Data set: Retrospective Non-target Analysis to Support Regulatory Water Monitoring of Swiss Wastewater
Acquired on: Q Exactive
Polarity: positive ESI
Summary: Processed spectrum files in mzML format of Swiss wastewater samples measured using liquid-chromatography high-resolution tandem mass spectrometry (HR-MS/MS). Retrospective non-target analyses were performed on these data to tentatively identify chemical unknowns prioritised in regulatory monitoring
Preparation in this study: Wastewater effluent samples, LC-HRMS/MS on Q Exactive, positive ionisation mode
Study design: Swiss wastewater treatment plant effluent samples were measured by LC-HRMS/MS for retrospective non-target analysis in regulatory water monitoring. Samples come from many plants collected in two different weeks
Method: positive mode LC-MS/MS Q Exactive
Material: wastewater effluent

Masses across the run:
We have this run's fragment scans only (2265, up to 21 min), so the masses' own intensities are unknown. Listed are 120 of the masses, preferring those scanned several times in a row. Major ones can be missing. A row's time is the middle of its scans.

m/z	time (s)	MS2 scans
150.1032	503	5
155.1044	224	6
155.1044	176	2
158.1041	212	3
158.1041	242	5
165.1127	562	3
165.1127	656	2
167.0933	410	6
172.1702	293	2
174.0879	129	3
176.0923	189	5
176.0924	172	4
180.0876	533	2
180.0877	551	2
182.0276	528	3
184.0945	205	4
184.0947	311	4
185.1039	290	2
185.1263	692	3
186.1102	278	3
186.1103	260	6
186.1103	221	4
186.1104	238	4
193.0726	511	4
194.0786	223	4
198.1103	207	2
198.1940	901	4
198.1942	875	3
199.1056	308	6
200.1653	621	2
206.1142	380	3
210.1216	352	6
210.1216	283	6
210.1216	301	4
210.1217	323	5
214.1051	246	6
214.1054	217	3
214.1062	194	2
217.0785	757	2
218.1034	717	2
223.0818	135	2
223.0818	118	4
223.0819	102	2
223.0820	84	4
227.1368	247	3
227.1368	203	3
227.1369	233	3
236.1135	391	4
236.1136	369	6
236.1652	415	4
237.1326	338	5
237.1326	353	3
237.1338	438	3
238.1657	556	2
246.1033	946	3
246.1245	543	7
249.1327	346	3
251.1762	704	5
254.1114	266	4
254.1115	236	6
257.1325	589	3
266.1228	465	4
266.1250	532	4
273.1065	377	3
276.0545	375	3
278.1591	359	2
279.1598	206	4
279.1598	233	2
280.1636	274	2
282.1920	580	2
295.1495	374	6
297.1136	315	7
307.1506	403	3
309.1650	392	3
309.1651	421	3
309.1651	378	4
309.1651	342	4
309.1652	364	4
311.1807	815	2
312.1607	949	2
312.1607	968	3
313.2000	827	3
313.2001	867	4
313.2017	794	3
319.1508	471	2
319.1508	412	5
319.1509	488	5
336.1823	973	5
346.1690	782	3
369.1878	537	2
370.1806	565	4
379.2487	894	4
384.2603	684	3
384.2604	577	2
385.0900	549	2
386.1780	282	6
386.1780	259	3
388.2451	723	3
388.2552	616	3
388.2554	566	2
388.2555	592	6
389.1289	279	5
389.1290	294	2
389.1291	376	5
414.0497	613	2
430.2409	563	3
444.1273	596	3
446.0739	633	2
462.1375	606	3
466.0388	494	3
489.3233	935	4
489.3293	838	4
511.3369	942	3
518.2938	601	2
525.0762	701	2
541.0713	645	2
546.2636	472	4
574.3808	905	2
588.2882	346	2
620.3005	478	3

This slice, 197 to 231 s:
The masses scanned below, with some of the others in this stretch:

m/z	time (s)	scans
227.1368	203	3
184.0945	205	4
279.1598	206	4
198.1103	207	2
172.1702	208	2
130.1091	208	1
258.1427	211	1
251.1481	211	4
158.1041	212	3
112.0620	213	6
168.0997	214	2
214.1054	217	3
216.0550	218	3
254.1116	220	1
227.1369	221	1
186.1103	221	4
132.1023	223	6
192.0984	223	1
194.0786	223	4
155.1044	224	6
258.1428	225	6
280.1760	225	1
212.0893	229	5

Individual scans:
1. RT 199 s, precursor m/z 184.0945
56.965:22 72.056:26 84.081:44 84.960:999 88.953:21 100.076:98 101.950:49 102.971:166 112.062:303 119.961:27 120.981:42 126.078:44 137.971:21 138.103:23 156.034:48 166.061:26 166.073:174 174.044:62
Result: Fragments with one fitting formula: 100.076 C5H10NO+.

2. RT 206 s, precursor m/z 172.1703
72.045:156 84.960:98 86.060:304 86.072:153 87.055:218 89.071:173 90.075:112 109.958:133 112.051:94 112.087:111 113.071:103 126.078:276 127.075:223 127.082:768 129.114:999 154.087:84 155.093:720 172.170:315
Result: Best ion formula, uncertain: C10H22NO+. This scan alone may not settle the call.

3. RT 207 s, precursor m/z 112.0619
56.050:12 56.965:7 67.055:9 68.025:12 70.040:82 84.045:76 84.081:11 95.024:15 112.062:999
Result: [M+H]+ of C3H5N5; best candidate, uncertain: 1,3,5-Triazine-2,4-diamine, Nc1ncnc(N)n1.

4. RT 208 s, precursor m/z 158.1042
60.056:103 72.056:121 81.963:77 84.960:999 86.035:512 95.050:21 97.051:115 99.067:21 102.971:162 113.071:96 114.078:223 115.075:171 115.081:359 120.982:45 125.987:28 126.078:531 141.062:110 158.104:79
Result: Mass differences fit CH4O to 126.078. Likely formula C5H11N5O ([M+H]+, ion C5H12N5O+). This scan alone may not settle the call. Estimated probability 0.71.

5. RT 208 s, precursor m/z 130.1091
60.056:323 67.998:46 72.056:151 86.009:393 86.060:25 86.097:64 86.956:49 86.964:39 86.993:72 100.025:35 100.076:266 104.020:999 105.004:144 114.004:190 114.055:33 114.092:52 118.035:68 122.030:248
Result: Best ion formula, uncertain: C4H12N5+. The call may need more than this one scan. Much of the strong signal is not assigned to this ion.

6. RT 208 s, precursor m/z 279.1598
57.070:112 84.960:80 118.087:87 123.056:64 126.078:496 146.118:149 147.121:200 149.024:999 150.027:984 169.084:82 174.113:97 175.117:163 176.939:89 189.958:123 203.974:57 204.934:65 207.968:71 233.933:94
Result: Likely formula C16H22O4 ([M+H]+, ion C16H23O4+). Much of the strong signal is not assigned to this ion.

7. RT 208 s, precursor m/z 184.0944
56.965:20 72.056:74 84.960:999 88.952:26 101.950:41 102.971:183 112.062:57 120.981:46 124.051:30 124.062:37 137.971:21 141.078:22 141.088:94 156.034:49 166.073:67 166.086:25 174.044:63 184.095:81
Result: Unknown.

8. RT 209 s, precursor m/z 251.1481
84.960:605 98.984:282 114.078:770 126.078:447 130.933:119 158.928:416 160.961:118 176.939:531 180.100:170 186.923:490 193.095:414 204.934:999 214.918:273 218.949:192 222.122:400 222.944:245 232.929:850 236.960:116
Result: Likely inorganic or metal-containing ion. Estimated probability 0.80.

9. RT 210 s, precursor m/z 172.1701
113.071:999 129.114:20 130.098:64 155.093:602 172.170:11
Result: Best ion formula, uncertain: C10H22NO+. This scan alone may not settle the call. Much of the strong signal is not assigned to this ion.

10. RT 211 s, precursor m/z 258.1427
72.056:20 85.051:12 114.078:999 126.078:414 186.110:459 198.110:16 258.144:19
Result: Best ion formula, uncertain: C7H16N9O2+. Estimated probability 0.55.

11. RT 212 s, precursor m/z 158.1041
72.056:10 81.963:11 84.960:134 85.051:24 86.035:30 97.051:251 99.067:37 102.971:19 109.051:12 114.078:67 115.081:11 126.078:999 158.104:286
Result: Mass differences fit CH4O to 126.078. Likely formula C5H11N5O ([M+H]+, ion C5H12N5O+). Estimated probability 0.75.

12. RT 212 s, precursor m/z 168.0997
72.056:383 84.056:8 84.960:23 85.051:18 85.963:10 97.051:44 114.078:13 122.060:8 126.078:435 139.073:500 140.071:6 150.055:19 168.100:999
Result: Likely formula C5H9N7 ([M+H]+, ion C5H10N7+). This scan alone may not settle the call. Estimated probability 0.81.

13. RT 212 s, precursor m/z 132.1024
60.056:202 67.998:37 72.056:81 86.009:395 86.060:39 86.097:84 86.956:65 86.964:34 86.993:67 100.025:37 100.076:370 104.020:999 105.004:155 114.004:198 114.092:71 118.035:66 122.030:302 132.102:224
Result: Mass differences fit CH4O to 100.076. Likely formula C6H13NO2 ([M+H]+, ion C6H14NO2+). Much of the strong signal is not assigned to this ion.

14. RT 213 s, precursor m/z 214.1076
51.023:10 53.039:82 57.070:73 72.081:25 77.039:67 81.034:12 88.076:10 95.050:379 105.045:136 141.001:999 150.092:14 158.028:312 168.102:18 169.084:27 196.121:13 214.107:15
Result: Fragments with one fitting formula: 105.045 C6H5N2+, 95.050 C6H7O+, 77.039 C6H5+, 57.070 C4H9+, 53.039 C4H5+.

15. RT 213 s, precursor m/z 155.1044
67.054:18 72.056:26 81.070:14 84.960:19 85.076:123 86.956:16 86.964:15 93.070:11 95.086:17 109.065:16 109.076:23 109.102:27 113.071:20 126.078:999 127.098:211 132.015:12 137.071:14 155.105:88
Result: Fragments with one fitting formula: 127.098 C5H11N4+, 85.076 C4H9N2+.

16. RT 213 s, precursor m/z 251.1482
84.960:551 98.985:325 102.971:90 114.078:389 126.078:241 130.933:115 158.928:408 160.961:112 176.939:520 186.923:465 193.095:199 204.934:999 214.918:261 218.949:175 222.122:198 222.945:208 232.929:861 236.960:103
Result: Likely inorganic or metal-containing ion. Estimated probability 0.80.

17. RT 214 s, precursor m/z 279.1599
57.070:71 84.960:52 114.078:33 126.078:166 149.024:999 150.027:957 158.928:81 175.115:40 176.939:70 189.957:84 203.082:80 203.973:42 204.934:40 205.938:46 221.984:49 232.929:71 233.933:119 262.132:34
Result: [M+H]+ of C16H22O4; a weak lead is Dibutyl phthalate, CCCCOC(=O)c1ccccc1C(=O)OCCCC or something close to it. Much of the strong signal is not assigned to this ion.

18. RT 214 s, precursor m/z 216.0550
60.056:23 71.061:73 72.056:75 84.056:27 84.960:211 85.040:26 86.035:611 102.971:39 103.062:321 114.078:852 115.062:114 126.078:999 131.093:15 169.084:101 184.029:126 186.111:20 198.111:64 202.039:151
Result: Mass differences fit CH4O to 184.029. Fragments with one fitting formula: 72.056 C2H6N3+, 71.061 C3H7N2+.

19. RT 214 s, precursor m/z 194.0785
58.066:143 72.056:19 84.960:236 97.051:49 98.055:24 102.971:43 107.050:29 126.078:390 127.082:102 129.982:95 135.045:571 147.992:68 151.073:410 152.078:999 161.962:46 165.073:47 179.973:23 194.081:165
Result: Mass differences fit HNCO to 151.073. Fragments with one fitting formula: 58.066 C3H8N+.

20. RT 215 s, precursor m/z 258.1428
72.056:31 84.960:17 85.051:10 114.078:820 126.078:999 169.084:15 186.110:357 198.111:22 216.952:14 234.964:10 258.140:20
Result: Best ion formula, uncertain: C7H16N9O2+. Estimated probability 0.55.

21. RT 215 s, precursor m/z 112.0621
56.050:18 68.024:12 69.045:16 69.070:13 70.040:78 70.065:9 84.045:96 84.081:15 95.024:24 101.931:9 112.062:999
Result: Ion formula C3H6N5+; adduct and structure open.

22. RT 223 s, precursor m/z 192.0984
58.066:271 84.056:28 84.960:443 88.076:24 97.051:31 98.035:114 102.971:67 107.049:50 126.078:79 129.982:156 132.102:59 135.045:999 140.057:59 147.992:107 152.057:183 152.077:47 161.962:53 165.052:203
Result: Fragments with one fitting formula: 58.066 C3H8N+.

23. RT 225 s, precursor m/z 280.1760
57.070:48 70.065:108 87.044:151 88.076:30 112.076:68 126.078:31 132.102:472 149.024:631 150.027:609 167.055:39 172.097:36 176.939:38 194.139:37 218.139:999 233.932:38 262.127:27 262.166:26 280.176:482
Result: Best ion formula, uncertain: C12H26NO6+. The call may need more than this one scan. Estimated probability 0.62.

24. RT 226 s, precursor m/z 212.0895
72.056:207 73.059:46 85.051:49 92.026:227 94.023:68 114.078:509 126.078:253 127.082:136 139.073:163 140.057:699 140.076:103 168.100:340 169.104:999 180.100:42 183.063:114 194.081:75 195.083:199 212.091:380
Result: Mass differences fit CO2 to 168.100. Fragments with one fitting formula: 72.056 C2H6N3+.

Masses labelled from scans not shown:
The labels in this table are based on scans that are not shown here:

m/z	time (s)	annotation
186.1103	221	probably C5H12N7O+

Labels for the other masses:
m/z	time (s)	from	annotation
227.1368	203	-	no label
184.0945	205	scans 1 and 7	no label
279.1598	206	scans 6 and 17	tentatively Dibutyl phthalate or an isomer, C16H22O4 [M+H]+ (the spectrum may be mixed), usually a lab contaminant
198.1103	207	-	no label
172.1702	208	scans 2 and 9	tentatively C10H22NO+
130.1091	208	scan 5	tentatively C4H12N5+ (the spectrum may be mixed)
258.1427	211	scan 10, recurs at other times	tentatively C7H16N9O2+ (perhaps background, or a peak's tail)
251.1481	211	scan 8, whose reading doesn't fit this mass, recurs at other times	no label (perhaps background, or a peak's tail)
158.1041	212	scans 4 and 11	probably C5H11N5O [M+H]+
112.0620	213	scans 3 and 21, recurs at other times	tentatively 1,3,5-Triazine-2,4-diamine, C3H5N5 [M+H]+, usually a lab contaminant (perhaps background, or a peak's tail)
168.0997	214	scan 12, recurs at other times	probably C5H9N7 [M+H]+ (perhaps background, or a peak's tail)
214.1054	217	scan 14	no label
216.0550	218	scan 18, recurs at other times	no label (perhaps background, or a peak's tail)
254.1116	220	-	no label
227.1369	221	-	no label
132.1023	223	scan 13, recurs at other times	probably C6H13NO2 [M+H]+ (the spectrum may be mixed) (perhaps background, or a peak's tail)
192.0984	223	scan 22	no label
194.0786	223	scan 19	no label
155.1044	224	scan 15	no label
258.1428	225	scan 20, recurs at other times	tentatively C7H16N9O2+ (perhaps background, or a peak's tail)
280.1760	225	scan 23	tentatively C12H26NO6+
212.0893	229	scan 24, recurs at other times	no label (perhaps background, or a peak's tail)